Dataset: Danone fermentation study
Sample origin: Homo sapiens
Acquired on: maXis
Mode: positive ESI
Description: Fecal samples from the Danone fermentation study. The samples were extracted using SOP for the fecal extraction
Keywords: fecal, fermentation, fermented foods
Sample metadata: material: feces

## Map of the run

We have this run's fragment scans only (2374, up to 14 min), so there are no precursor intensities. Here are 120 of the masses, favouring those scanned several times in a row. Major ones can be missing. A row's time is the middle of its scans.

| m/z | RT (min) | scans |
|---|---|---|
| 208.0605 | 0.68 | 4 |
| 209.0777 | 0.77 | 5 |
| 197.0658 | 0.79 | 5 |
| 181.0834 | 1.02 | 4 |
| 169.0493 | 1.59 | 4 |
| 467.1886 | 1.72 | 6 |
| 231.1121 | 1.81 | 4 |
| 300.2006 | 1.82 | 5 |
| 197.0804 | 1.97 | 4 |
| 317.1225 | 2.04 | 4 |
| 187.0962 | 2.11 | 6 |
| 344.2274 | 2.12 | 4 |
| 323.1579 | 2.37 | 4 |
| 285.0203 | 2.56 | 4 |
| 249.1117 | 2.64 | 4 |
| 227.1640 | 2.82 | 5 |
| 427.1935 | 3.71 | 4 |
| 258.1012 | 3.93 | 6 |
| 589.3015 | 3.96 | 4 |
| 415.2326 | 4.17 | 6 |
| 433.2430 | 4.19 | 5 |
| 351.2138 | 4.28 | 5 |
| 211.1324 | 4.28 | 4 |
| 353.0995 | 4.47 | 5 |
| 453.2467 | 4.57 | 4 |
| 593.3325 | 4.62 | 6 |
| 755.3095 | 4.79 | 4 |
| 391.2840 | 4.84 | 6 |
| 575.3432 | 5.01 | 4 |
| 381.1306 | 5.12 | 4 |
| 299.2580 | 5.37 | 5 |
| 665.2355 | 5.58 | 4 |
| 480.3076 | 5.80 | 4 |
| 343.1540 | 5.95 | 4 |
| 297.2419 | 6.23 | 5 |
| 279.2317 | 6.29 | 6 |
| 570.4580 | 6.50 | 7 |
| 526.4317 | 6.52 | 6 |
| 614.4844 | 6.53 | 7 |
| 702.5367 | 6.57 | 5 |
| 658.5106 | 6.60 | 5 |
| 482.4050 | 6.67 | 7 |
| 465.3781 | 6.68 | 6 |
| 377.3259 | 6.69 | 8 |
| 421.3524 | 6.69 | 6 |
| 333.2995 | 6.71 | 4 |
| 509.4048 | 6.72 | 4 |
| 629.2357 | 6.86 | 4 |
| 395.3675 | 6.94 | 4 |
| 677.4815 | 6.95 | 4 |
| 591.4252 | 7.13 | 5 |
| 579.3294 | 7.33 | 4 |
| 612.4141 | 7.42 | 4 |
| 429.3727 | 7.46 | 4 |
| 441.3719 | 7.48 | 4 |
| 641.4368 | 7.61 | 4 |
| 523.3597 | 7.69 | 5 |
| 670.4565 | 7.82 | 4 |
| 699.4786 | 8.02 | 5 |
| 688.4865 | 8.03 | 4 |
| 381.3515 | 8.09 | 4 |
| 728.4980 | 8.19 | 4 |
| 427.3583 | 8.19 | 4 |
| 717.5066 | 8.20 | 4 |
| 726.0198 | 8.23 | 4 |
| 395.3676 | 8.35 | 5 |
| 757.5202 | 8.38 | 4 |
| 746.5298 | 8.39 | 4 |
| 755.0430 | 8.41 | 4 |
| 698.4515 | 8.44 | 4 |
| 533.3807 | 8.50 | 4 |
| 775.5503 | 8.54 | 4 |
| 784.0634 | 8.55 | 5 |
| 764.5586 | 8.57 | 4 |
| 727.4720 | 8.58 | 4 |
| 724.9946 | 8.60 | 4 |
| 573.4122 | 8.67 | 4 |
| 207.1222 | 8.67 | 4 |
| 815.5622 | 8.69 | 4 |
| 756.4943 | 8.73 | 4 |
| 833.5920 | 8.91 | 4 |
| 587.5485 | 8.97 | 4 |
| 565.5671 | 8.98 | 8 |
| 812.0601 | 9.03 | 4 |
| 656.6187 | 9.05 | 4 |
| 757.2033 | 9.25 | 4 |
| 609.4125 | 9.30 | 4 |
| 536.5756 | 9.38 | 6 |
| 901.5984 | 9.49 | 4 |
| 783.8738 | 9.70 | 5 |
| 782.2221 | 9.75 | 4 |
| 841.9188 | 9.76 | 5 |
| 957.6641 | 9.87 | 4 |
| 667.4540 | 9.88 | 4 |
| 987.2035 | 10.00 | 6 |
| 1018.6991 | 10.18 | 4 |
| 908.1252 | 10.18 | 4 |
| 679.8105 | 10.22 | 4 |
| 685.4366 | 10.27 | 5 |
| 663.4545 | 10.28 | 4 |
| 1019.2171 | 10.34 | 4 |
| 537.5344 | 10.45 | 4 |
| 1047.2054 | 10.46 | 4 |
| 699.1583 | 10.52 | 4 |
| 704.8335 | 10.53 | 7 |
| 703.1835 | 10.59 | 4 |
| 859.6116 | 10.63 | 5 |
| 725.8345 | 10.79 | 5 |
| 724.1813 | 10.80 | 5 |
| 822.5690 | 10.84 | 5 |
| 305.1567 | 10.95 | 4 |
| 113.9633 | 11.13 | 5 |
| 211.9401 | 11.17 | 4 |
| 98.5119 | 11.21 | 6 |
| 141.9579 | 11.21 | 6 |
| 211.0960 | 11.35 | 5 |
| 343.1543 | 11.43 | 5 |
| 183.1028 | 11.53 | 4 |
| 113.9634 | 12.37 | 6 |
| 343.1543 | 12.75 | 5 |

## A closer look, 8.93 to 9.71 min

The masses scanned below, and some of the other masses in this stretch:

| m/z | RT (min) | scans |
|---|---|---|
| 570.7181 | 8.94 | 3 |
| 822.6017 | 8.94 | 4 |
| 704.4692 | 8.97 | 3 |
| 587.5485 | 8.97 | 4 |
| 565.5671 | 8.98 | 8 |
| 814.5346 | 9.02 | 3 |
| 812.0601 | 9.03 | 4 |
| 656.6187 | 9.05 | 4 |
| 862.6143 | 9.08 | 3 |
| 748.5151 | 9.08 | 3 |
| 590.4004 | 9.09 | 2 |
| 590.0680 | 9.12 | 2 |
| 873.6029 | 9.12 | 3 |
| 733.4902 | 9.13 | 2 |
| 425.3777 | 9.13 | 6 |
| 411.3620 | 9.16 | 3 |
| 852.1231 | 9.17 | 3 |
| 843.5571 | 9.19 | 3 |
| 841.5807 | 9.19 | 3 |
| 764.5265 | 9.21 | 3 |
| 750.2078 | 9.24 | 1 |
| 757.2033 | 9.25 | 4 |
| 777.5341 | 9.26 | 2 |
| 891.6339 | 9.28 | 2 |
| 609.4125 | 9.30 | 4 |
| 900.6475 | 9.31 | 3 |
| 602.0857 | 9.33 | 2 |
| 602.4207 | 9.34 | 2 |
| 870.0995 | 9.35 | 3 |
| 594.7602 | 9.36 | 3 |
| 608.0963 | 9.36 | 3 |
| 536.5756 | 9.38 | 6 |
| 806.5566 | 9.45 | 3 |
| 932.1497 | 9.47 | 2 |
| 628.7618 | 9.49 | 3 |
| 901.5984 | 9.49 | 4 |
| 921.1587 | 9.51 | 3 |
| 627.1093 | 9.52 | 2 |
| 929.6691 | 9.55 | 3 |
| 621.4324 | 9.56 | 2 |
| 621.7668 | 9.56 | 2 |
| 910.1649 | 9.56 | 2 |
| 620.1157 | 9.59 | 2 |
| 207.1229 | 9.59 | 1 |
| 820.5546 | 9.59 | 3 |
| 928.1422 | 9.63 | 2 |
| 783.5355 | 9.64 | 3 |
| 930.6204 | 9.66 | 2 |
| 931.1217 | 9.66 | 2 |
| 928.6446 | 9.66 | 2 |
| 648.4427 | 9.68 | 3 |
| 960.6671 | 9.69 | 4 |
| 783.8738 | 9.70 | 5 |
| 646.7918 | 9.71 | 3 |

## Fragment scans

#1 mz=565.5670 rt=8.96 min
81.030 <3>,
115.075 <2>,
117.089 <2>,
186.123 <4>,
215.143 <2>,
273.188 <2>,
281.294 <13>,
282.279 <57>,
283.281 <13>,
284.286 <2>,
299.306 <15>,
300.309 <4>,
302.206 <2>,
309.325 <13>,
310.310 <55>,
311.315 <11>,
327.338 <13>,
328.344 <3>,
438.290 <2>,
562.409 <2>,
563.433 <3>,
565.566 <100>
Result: [M+H]+ of C36H72N2O2; probably N-[2-(hexadecanoylamino)ethyl]octadecanamide, CCCCCCCCCCCCCCCCCC(=O)NCCNC(=O)CCCCCCCCCCCCCCC or a near isomer. (p = 0.72).
Annotated peaks:
- 281.294 C18H37N2+
- 282.279 C18H36NO+
- 299.306 C18H39N2O+
- 309.325 C20H41N2+
- 310.310 C20H40NO+
- 565.566 precursor

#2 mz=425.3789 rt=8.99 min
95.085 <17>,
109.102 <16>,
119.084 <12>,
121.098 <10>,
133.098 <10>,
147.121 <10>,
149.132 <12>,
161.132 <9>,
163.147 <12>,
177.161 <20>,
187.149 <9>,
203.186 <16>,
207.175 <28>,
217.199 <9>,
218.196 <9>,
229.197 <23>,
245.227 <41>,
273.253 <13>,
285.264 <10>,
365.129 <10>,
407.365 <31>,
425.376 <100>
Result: Ion formula C30H49O+; adduct and structure open. A better scan would help confirm this.

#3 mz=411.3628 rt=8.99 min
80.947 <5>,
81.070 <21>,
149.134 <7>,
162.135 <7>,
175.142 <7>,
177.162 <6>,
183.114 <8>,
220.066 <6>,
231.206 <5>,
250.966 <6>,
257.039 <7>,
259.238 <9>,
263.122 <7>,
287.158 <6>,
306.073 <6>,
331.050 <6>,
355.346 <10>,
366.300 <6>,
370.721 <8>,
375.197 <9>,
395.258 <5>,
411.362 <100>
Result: Ion formula probably C29H47O+. A better scan would help confirm this.

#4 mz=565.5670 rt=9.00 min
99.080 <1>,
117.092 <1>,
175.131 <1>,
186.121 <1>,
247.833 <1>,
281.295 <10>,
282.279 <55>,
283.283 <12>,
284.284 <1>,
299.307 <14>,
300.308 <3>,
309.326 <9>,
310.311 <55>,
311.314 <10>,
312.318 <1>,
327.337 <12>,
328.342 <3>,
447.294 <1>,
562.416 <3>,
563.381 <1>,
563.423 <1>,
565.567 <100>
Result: [M+H]+ of C36H72N2O2; probably N-[2-(hexadecanoylamino)ethyl]octadecanamide, CCCCCCCCCCCCCCCCCC(=O)NCCNC(=O)CCCCCCCCCCCCCCC or a near isomer.

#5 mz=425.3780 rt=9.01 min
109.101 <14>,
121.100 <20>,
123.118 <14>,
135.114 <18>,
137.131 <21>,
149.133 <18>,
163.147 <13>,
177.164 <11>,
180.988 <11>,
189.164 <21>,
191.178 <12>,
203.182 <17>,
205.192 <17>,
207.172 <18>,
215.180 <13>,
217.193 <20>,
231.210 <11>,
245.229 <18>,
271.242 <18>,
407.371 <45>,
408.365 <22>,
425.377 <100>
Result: Ion formula C30H49O+; adduct and structure open.

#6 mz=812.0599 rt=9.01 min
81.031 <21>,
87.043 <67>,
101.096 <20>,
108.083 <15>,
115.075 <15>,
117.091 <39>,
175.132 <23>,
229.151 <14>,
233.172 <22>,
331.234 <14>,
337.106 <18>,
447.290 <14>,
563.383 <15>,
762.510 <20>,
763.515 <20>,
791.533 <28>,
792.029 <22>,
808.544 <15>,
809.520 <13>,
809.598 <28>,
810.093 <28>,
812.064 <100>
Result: By mass alone: 115.075 C6H11O2+, 101.096 C6H13O+, 87.043 C4H7O2+. No confident formula. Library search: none.

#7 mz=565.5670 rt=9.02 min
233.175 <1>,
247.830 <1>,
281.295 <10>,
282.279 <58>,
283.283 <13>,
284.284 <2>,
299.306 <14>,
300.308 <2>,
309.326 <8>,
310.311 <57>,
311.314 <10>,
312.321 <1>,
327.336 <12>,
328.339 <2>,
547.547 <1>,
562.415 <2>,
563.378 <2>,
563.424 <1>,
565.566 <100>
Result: Ion formula C36H73N2O2+; adduct and structure open. A better scan would help confirm this.

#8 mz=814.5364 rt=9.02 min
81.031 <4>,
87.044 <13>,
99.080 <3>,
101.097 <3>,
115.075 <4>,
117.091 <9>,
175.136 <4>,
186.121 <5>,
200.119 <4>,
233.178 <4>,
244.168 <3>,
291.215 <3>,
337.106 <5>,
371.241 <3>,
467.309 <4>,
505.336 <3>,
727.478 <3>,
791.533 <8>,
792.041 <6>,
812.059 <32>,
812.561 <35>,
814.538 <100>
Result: By mass alone: 117.091 C6H13O2+, 115.075 C6H11O2+, 99.080 C6H11O+, 87.044 C4H7O2+. No confident formula. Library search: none.

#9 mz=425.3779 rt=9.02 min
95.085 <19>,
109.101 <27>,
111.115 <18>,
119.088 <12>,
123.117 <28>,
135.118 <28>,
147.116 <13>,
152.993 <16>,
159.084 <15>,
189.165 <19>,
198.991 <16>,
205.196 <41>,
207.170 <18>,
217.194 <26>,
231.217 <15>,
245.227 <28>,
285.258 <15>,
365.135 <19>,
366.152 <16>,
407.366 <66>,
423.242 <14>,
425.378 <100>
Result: Ion formula C30H49O+; adduct and structure open.

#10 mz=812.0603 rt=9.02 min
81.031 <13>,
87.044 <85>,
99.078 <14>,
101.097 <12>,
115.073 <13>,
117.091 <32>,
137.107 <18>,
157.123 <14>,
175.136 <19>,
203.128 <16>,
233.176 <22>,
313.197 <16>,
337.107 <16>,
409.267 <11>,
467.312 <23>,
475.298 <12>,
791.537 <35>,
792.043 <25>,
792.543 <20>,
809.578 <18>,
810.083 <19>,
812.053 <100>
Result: By mass alone: 137.107 C8H13N2+, 117.091 C6H13O2+, 87.044 C4H7O2+. No confident formula. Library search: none.

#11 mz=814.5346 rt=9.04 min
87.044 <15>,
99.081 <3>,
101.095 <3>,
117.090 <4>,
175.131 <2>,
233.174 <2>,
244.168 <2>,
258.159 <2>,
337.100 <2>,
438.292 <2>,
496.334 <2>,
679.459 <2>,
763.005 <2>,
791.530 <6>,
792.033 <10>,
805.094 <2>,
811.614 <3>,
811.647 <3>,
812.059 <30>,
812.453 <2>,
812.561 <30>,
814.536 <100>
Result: By mass alone: 101.095 C6H13O+, 99.081 C6H11O+, 87.044 C4H7O2+. No confident formula. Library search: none.

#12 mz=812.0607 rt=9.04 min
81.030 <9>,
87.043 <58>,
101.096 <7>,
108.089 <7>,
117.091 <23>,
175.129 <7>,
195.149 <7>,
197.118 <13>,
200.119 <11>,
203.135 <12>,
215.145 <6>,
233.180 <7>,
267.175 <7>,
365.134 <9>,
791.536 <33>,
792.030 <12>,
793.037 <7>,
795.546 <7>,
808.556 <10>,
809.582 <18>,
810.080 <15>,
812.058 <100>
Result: By mass alone: 117.091 C6H13O2+, 101.096 C6H13O+. No confident formula. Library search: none.

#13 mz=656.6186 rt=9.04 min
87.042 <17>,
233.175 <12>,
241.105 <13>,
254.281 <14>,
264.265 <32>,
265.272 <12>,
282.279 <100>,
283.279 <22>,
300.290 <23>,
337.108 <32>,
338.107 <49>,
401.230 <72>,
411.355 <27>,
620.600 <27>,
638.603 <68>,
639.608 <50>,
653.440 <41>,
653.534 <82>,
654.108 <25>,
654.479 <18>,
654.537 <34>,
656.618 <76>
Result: Ion formula C40H82NO5+; adduct and structure open. A better scan would help confirm this.

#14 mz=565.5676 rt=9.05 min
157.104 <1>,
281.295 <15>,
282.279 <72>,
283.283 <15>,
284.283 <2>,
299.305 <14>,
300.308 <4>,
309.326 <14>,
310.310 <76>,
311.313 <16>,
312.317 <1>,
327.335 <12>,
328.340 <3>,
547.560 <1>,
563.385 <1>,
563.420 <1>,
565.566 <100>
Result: [M+H]+ of C36H72N2O2; probably N-[2-(hexadecanoylamino)ethyl]octadecanamide, CCCCCCCCCCCCCCCCCC(=O)NCCNC(=O)CCCCCCCCCCCCCCC or a near isomer. (p = 0.73). Class: Fatty Acyls.
Annotated peaks:
- 281.295 C18H37N2+
- 282.279 C18H36NO+
- 299.305 C18H39N2O+
- 309.326 C20H41N2+
- 310.310 C20H40NO+
- 327.335 C20H43N2O+
- 565.566 precursor

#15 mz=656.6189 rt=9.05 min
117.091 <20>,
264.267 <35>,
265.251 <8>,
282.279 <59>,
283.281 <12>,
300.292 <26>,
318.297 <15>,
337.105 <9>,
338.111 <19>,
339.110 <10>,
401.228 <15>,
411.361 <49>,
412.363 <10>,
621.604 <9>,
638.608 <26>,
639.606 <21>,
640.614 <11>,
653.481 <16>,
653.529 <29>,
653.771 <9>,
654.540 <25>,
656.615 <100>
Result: Likely the lipid Cer 40:0;O4 (C40H81NO5, [M+H]+).

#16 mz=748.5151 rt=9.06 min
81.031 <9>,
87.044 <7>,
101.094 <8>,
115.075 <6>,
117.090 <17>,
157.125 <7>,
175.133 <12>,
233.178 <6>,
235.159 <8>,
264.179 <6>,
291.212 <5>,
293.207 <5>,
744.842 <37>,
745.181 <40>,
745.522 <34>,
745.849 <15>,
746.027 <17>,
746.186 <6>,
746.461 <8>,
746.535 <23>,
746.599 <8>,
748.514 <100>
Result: By mass alone: 117.090 C6H13O2+, 115.075 C6H11O2+, 87.044 C4H7O2+. No confident formula. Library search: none.

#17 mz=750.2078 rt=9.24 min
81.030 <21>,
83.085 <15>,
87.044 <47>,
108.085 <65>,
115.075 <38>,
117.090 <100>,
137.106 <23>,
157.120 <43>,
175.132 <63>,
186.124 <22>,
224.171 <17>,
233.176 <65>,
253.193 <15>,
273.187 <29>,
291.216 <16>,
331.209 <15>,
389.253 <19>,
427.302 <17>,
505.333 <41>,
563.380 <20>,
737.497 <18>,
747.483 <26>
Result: By mass alone: 115.075 C6H11O2+, 87.044 C4H7O2+, 83.085 C6H11+. No confident formula. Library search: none.

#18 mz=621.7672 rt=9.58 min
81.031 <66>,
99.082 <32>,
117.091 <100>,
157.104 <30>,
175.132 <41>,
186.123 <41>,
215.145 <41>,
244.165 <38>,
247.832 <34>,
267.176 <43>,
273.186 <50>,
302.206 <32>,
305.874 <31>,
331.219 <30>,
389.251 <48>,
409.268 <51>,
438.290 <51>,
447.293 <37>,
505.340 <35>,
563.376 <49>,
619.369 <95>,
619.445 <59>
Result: No confident formula. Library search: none.

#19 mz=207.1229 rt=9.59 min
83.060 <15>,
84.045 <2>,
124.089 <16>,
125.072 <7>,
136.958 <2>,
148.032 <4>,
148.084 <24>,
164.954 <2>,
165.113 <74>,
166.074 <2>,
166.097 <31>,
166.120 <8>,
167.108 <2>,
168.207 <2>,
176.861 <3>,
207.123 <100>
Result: Ion formula C10H15N4O+; adduct and structure open. (p = 0.92).
Annotated peaks:
- 83.060 C4H7N2+
- 165.113 C8H13N4+
- 166.097 C8H12N3O+
- 166.120 C8H14N4+•
- 207.123 precursor

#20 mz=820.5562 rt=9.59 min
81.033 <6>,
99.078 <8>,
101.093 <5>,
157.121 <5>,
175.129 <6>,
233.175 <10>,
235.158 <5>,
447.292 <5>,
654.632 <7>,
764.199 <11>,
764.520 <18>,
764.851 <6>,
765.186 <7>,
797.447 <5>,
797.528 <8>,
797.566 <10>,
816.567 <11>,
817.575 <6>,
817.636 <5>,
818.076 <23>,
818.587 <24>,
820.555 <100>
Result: By mass alone: 81.033 C5H5O+. No confident formula. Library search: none.

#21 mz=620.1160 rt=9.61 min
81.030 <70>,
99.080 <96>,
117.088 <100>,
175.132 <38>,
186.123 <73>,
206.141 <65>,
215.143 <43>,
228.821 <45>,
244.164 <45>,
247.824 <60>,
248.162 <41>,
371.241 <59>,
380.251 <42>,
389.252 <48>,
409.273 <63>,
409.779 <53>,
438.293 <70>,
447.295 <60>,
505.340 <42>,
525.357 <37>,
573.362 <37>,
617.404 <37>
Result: By mass alone: 99.080 C6H11O+. No confident formula. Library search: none.

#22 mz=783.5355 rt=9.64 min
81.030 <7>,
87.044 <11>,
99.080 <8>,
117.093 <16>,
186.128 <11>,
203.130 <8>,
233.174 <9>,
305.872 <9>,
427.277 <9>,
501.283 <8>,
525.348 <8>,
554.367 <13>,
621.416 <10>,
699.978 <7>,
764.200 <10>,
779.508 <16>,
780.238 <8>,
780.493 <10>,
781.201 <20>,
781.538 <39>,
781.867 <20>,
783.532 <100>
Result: By mass alone: 99.080 C6H11O+, 87.044 C4H7O2+. No confident formula. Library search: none.

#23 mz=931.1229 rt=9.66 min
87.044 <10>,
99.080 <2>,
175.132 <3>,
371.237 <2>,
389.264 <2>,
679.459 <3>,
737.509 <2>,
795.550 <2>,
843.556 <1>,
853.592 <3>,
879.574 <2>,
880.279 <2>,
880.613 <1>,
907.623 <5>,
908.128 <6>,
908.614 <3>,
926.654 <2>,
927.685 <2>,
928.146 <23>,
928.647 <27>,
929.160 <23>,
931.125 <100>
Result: By mass alone: 99.080 C6H11O+, 87.044 C4H7O2+. No confident formula. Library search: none.

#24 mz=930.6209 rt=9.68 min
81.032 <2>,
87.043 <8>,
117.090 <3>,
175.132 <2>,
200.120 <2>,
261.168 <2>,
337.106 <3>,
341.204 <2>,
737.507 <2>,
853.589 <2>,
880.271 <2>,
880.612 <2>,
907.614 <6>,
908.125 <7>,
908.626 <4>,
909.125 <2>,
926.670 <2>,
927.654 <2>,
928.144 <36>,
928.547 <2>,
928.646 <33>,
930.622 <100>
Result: By mass alone: 117.090 C6H13O2+, 87.043 C4H7O2+. No confident formula. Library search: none.

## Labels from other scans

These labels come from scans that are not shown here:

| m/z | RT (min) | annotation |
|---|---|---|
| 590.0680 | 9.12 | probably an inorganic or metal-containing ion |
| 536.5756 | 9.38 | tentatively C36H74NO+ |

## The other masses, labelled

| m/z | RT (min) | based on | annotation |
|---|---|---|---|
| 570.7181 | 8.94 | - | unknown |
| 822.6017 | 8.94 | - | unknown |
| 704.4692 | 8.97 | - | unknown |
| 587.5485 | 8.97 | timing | probably [M+Na]+ of the molecule that gives 565.5671 (likely N-[2-(hexadecanoylamino)ethyl]octadecanamide or an isomer), usually a lab contaminant |
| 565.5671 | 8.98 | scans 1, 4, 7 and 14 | likely N-[2-(hexadecanoylamino)ethyl]octadecanamide or an isomer, C36H72N2O2 [M+H]+, usually a lab contaminant |
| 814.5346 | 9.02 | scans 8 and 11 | unknown |
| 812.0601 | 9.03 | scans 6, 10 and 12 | unknown |
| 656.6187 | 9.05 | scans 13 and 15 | likely Cer 40:0;O4, C40H81NO5 [M+H]+ |
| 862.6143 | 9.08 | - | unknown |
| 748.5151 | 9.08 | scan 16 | unknown |
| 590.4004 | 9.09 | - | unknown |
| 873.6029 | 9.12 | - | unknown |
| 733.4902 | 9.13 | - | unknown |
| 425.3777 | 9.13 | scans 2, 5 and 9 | probably C30H49O+ |
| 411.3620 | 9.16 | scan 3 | tentatively C29H47O+ |
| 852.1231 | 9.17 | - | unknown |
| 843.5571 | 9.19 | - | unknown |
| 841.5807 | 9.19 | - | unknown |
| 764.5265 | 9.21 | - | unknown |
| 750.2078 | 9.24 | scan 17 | unknown |
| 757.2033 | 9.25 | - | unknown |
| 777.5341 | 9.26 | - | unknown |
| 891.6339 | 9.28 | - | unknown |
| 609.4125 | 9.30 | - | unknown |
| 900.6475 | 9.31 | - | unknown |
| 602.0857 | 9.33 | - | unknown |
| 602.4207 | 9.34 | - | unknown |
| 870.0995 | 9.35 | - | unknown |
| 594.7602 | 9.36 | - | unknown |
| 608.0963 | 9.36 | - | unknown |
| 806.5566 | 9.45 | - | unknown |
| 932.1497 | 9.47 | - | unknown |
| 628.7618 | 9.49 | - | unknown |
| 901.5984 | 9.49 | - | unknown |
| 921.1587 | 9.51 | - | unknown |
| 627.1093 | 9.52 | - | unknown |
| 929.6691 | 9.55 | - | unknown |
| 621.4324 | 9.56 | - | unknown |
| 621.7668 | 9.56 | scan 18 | unknown |
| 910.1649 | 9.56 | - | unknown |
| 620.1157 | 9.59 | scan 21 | unknown |
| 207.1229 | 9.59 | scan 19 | C10H15N4O+ |
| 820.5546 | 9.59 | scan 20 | unknown |
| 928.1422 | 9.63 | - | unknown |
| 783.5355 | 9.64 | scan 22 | unknown |
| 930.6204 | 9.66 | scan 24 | unknown |
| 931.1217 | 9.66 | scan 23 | unknown |
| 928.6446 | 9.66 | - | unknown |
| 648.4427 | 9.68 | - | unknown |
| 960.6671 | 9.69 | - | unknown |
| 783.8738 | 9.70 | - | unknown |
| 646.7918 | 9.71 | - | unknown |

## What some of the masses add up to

- At 8.98 min, 2 masses probably come from one molecule, likely N-[2-(hexadecanoylamino)ethyl]octadecanamide or an isomer (C36H72N2O2), usually a lab contaminant: 565.5671 [M+H]+ and 587.5485 [M+Na]+.